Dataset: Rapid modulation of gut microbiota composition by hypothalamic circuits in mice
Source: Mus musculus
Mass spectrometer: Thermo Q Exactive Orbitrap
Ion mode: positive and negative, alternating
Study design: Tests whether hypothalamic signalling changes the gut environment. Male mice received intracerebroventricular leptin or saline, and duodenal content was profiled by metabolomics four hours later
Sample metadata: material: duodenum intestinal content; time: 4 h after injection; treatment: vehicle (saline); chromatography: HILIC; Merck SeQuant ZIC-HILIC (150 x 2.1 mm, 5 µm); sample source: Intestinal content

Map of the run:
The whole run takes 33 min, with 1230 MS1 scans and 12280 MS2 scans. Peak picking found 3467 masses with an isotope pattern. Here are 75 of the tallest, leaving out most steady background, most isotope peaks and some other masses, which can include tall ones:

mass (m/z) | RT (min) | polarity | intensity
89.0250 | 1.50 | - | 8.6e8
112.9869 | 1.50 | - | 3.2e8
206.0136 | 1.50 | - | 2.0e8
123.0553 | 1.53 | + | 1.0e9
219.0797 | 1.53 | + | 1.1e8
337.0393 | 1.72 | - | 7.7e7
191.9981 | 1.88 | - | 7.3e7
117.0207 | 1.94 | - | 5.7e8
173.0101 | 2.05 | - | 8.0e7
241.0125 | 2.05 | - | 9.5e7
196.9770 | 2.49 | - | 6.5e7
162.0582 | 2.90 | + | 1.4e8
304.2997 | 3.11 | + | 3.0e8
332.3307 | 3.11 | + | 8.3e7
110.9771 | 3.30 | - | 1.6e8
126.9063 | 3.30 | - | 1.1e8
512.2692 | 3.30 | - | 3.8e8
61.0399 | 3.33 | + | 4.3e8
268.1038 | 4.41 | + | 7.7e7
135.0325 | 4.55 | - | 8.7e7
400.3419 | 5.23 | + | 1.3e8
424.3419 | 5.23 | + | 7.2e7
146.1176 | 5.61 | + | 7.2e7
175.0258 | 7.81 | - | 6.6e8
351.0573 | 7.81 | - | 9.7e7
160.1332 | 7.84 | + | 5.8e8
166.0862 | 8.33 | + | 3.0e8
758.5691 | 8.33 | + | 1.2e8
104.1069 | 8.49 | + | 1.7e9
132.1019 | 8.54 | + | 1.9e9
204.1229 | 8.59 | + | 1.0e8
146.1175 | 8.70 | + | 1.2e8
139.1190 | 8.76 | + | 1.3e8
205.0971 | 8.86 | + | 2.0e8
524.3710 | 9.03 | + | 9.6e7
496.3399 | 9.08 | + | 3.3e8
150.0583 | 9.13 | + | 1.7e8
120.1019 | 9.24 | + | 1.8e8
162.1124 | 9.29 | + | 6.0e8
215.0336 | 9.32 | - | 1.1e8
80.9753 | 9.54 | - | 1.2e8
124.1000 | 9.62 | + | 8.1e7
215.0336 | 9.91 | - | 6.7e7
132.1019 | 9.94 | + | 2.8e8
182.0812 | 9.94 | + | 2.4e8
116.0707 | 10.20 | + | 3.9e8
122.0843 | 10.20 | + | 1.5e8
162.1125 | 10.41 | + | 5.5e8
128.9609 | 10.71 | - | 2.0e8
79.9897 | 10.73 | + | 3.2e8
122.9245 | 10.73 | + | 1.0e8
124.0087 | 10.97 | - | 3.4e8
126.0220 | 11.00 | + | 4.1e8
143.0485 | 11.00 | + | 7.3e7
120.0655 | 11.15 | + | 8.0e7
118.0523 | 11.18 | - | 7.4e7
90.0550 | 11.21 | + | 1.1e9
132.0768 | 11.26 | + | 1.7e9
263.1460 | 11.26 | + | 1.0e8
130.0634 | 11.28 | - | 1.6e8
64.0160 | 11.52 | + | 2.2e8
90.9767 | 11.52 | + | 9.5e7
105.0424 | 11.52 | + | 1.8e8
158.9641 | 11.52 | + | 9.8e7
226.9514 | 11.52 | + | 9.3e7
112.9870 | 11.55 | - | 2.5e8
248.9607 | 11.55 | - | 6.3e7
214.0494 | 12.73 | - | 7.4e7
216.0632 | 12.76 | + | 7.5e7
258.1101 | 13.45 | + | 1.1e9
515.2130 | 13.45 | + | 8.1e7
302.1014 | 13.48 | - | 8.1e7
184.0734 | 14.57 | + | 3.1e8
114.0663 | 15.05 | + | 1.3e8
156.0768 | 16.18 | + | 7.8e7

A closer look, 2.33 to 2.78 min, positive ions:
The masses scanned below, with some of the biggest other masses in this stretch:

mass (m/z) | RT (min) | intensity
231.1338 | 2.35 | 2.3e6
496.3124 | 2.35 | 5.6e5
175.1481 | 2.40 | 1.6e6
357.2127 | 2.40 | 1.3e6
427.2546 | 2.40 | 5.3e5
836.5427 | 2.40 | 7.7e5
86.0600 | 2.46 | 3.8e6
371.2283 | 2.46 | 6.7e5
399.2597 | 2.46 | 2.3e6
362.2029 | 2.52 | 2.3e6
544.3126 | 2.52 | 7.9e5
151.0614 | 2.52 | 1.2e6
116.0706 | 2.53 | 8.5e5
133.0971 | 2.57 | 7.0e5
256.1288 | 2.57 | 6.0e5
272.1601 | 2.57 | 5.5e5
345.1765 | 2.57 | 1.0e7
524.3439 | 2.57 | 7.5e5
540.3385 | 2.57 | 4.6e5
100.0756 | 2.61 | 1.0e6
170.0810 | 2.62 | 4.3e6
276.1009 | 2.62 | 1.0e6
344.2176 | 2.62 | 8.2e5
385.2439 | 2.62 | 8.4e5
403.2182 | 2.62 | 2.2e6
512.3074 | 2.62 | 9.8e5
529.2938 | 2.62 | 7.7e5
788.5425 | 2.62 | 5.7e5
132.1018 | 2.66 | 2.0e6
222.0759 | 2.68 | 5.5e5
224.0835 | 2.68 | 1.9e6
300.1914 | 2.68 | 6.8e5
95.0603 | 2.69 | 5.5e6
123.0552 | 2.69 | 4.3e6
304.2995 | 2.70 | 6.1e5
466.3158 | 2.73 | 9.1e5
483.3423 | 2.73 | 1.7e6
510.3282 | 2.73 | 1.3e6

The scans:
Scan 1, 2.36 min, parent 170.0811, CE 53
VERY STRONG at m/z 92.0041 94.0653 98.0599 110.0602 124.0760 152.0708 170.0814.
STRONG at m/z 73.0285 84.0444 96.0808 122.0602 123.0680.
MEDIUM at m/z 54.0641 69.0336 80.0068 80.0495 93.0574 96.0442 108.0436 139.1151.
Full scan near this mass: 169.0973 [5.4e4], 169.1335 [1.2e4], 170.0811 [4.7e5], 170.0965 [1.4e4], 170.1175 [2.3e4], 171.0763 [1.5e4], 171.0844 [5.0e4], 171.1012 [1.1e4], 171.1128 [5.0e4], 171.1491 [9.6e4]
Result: Ion formula C8H12NO3+; adduct and structure open. Estimated probability 0.99.
Fragment ions: 170.0814 C8H12NO3+ (precursor) | 152.0708 C8H10NO2+ | 124.0760 C7H10NO+ | 123.0680 C7H9NO+• | 122.0602 C7H8NO+ | 110.0602 C6H8NO+ | 108.0436 C6H6NO+ | 98.0599 C5H8NO+ | 96.0808 C6H10N+ | 96.0442 C5H6NO+ | 94.0653 C6H8N+ | 93.0574 C6H7N+• | 84.0444 C4H6NO+ | 80.0495 C5H6N+ | 73.0285 C3H5O2+ | 69.0336 C4H5O+

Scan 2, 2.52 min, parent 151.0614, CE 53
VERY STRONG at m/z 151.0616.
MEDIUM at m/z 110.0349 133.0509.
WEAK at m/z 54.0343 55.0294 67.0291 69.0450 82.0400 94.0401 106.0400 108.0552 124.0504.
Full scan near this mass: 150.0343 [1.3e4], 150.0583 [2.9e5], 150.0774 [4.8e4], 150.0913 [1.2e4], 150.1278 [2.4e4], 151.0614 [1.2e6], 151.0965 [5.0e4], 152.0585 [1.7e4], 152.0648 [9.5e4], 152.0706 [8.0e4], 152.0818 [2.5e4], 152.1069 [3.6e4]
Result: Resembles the [M+H]+ spectrum of Hypoxanthine (O=c1[nH]cnc2[nH]cnc12, m/z 137.0458); the precursor differs by +CH2. Likely C6H6N4O, observed as [M+H]+. Most simply one more CH2 (methylated form or homolog), position undetermined. Treat the relationship as a lead only.
Fragment ions: 151.0616 C6H7N4O+ (precursor) | 133.0509 C6H5N4+ | 124.0504 C5H6N3O+ | 110.0349 C4H4N3O+ | 108.0552 C5H6N3+ | 106.0400 C5H4N3+ | 94.0401 C4H4N3+ | 82.0400 C3H4N3+ | 69.0450 C3H5N2+ | 67.0291 C3H3N2+ | 55.0294 C2H3N2+ | 54.0343 C3H4N+

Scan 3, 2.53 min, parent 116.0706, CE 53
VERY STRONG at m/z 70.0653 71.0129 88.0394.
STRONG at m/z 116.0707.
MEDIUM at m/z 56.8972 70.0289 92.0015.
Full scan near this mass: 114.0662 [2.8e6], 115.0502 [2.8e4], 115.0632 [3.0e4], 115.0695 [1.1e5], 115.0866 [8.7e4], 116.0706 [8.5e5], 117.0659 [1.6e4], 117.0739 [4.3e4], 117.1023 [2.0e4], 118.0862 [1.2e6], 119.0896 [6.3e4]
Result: Likely formula C5H9NO2 ([M+H]+, ion C5H10NO2+). Estimated probability 0.97.
Fragment ions: 116.0707 C5H10NO2+ (precursor) | 88.0394 C3H6NO2+ | 71.0129 C3H3O2+ | 70.0653 C4H8N+ | 70.0289 C3H4NO+

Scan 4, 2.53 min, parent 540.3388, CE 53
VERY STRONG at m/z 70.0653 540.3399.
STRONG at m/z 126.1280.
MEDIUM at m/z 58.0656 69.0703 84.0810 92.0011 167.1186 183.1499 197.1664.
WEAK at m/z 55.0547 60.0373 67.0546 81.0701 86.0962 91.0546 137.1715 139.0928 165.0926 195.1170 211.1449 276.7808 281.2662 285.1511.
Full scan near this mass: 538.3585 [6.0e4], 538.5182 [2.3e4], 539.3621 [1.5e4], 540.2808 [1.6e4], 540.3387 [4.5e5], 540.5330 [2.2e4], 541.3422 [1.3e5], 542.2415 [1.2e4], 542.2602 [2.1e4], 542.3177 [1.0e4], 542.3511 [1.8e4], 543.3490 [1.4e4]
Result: Fragments with one fitting formula: 167.1186 C9H15N2O+, 126.1280 C8H16N+, 84.0810 C5H10N+, 70.0653 C4H8N+, 69.0703 C5H9+, 58.0656 C3H8N+. Possible markers: 84.0810 (lysine or pipecolate immonium), 70.0653 (proline immonium). Formula candidates: C26H46N5O7+, score 0.24. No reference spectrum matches.

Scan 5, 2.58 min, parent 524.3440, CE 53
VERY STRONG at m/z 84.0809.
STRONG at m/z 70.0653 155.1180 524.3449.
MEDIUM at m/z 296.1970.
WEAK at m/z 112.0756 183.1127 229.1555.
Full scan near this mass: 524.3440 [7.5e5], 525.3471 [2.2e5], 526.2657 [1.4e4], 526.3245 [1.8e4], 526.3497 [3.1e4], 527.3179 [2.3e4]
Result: Formula candidates: C26H46N5O6+, score 0.56. If right, neutral C26H45N5O6, [M+H]+. Under C26H46N5O6+: assigned ions: 296.1970 C15H26N3O3+, 183.1127 C9H15N2O2+, 155.1180 C8H15N2O+, 112.0756 C6H10NO+, 84.0809 C5H10N+, 70.0653 C4H8N+. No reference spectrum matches.

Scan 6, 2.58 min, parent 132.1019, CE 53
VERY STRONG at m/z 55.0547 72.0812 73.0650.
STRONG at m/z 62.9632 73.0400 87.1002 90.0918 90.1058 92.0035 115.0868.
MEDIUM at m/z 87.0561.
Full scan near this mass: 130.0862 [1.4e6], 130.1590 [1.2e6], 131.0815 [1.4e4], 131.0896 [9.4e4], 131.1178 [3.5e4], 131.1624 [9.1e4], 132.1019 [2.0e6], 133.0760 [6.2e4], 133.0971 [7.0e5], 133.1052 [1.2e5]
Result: Ion formula C6H14NO2+; adduct and structure open. Estimated probability 0.99.
Fragment ions: 90.0918 C4H12NO+ | 73.0650 C4H9O+ | 72.0812 C4H10N+ | 55.0547 C4H7+

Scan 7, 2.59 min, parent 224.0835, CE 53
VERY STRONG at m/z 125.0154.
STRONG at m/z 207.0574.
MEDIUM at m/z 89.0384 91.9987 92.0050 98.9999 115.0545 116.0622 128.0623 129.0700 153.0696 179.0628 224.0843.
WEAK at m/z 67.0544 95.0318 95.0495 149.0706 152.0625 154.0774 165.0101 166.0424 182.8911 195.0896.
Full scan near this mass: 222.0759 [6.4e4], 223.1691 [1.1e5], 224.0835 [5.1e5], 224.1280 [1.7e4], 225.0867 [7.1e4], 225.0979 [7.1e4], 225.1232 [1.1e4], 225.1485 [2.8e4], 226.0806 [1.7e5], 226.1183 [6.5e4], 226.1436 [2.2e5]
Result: Ion formula C12H15ClNO+; adduct and structure open. Estimated probability 1.00. Likely class: Benzene and substituted derivatives.
Fragment ions: 224.0843 C12H15ClNO+ (precursor) | 207.0574 C12H12ClO+ | 179.0628 C11H12Cl+ | 165.0101 C9H6ClO+ | 129.0700 C10H9+ | 125.0154 C7H6Cl+ | 115.0545 C9H7+ | 98.9999 C5H4Cl+ | 89.0384 C7H5+ | 67.0544 C5H7+

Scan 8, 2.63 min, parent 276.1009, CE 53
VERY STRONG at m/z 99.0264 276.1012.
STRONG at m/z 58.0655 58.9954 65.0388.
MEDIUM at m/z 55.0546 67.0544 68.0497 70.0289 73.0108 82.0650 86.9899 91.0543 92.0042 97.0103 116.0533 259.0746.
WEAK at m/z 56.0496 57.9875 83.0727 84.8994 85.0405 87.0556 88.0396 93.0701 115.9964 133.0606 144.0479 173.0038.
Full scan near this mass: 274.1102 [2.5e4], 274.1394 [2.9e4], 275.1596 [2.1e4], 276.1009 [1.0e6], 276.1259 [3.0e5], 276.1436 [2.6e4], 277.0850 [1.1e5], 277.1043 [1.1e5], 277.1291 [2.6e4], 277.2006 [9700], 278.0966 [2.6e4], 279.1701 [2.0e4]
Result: Likely formula C10H17N3O4S ([M+H]+, ion C10H18N3O4S+). Estimated probability 0.96. Likely class: Carboxylic acids and derivatives.
Fragment ions: 276.1012 C10H18N3O4S+ (precursor) | 259.0746 C10H15N2O4S+ | 133.0606 C4H9N2O3+ | 116.0533 C5H10NS+ | 99.0264 C5H7S+ | 97.0103 C5H5S+ | 93.0701 C7H9+ | 91.0543 C7H7+ | 88.0396 C3H6NO2+ | 87.0556 C3H7N2O+ | 86.9899 C3H3OS+ | 82.0650 C5H8N+ | 73.0108 C3H5S+ | 70.0289 C3H4NO+ | 68.0497 C4H6N+ | 67.0544 C5H7+ | 65.0388 C5H5+ | 58.9954 C2H3S+ | 58.0655 C3H8N+ | 55.0546 C4H7+
Ranked candidates for C10H17N3O4S [M+H]+: CC1(C)NC(C(=O)NC(CC(N)=O)C(=O)O)CS1 (in silico) (0.17) | not listed (0.83)

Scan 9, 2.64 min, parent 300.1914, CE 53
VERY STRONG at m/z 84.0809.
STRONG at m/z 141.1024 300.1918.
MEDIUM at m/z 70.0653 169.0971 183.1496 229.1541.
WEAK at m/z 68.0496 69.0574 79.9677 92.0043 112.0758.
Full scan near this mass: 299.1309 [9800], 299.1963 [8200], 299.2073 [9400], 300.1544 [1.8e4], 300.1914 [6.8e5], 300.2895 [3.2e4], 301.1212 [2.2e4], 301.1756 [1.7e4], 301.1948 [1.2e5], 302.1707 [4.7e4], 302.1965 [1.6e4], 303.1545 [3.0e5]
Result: Likely formula C14H25N3O4 ([M+H]+, ion C14H26N3O4+). Estimated probability 0.87.
Fragment ions: 300.1918 C14H26N3O4+ (precursor) | 229.1541 C11H21N2O3+ | 183.1496 C10H19N2O+ | 169.0971 C8H13N2O2+ | 141.1024 C7H13N2O+ | 112.0758 C6H10NO+ | 84.0809 C5H10N+ | 70.0653 C4H8N+

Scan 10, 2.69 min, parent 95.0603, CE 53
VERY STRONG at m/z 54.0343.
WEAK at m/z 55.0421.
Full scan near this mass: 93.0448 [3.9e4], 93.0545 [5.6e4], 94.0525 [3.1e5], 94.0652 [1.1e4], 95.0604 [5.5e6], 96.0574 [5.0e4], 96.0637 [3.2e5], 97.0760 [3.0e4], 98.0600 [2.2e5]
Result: Ion formula C5H7N2+; adduct and structure open. Estimated probability 1.00.
Fragment ions: 54.0343 C3H4N+

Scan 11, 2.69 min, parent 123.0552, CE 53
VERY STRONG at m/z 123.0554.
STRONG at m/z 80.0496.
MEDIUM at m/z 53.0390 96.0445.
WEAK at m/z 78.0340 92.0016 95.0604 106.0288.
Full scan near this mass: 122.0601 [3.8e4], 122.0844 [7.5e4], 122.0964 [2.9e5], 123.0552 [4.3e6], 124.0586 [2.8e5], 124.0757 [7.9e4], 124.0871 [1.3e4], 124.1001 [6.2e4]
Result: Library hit: Nicotinamide; C6H6N2O; [M+H]+; NC(=O)c1cccnc1. Belongs to Organoheterocyclic compounds / Pyridines and derivatives.
Fragment ions: 123.0554 C6H7N2O+ (precursor) | 106.0288 C6H4NO+ | 96.0445 C5H6NO+ | 80.0496 C5H6N+ | 78.0340 C5H4N+ | 53.0390 C4H5+

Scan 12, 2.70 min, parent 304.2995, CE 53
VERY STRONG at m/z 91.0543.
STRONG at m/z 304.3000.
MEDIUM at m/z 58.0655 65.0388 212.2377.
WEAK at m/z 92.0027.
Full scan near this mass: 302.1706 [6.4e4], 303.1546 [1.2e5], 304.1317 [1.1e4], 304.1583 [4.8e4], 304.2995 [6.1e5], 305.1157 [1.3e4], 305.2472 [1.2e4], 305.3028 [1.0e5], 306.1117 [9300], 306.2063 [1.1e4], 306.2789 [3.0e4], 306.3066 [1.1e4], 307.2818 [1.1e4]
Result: Ion formula C21H38N+; adduct and structure open. Estimated probability 1.00. Likely class: Benzene and substituted derivatives.
Fragment ions: 304.3000 C21H38N+ (precursor) | 212.2377 C14H30N+ | 91.0543 C7H7+ | 65.0388 C5H5+ | 58.0655 C3H8N+

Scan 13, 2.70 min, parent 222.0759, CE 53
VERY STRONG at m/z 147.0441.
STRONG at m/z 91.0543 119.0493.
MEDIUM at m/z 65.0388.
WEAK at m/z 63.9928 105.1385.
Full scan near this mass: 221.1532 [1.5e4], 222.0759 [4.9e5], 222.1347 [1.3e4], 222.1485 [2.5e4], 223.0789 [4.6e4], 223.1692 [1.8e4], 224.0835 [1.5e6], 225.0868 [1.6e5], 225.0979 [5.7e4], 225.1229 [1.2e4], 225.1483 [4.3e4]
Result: Ion formula C11H12NO4+; adduct and structure open. Estimated probability 1.00.
Fragment ions: 147.0441 C9H7O2+ | 119.0493 C8H7O+ | 91.0543 C7H7+ | 65.0388 C5H5+

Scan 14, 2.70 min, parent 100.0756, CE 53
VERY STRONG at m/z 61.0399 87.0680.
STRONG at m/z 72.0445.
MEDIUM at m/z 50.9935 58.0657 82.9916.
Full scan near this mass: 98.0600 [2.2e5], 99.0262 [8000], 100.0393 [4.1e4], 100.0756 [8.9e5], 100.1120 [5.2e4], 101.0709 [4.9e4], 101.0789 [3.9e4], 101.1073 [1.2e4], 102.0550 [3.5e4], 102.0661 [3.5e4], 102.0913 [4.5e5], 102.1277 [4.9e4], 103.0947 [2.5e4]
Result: Ion formula C5H10NO+; adduct and structure open. Estimated probability 0.90.
Fragment ions: 72.0445 C3H6NO+ | 58.0657 C3H8N+

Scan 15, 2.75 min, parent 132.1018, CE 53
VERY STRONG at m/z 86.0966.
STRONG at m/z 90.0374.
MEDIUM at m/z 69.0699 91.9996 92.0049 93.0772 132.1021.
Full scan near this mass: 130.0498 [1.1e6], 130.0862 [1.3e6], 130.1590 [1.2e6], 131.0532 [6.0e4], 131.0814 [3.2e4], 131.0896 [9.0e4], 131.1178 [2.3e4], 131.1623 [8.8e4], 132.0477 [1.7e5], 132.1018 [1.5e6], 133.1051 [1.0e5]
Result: Likely formula C6H13NO2 ([M+H]+, ion C6H14NO2+). Estimated probability 0.99. Likely class: Carboxylic acids and derivatives.
Fragment ions: 132.1021 C6H14NO2+ (precursor) | 86.0966 C5H12N+ | 69.0699 C5H9+
Ranked candidates for C6H13NO2 [M+H]+: Norleucine, CCCCC(N)C(=O)O (0.16) | Leucine, CC(C)CC(N)C(=O)O (0.10) | Isoleucine, CCC(C)C(N)C(=O)O (0.07) | not listed (0.67)

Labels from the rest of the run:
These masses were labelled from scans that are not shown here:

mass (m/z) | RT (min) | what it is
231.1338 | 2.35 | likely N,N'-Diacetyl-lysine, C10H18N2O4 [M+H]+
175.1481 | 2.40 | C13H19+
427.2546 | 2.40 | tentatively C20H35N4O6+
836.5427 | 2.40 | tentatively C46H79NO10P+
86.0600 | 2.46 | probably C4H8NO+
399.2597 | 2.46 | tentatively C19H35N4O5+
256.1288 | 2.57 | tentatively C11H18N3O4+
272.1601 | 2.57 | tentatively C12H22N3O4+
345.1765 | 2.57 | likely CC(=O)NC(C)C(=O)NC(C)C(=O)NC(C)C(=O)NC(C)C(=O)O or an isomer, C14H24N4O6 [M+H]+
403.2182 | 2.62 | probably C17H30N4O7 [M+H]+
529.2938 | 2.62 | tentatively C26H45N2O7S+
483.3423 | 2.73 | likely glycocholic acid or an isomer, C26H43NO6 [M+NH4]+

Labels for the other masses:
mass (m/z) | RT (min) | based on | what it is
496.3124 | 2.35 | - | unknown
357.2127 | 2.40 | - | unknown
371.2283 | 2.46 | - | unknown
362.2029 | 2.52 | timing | probably [M+NH4]+ of the molecule that gives 345.1765 (C14H24N4O6)
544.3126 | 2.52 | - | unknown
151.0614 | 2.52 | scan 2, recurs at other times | probably C6H6N4O [M+H]+ (perhaps background, or a peak's tail)
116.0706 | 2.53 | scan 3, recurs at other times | probably C5H9NO2 [M+H]+ (perhaps background, or a peak's tail)
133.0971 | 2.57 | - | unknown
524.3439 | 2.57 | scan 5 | unknown
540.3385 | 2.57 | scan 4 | unknown
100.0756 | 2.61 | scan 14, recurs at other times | C5H10NO+ (perhaps background, or a peak's tail)
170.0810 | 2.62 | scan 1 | C8H12NO3+
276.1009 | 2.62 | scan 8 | probably C10H17N3O4S [M+H]+
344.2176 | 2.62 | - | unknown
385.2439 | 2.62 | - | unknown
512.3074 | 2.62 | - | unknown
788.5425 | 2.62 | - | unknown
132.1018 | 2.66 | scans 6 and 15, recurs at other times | probably C6H13NO2 [M+H]+ (perhaps background, or a peak's tail)
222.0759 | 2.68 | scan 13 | C11H12NO4+
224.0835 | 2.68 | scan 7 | C12H15ClNO+
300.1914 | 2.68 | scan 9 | probably C14H25N3O4 [M+H]+
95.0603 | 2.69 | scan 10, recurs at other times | C5H7N2+ (perhaps background, or a peak's tail)
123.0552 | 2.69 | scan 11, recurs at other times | putatively Nicotinamide, C6H6N2O [M+H]+ (perhaps background, or a peak's tail)
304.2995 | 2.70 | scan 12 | C21H38N+
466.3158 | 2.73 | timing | probably [M+H]+ of the molecule that gives 483.3423 (likely glycocholic acid or an isomer)
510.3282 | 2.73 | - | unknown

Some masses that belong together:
- At 2.57 min, 2 masses probably come from one molecule, likely CC(=O)NC(C)C(=O)NC(C)C(=O)NC(C)C(=O)NC(C)C(=O)O or an isomer (C14H24N4O6): 345.1765 [M+H]+ and 362.2029 [M+NH4]+.
- At 2.73 min, 2 masses probably come from one molecule, likely glycocholic acid or an isomer (C26H43NO6): 483.3423 [M+NH4]+ and 466.3158 [M+H]+.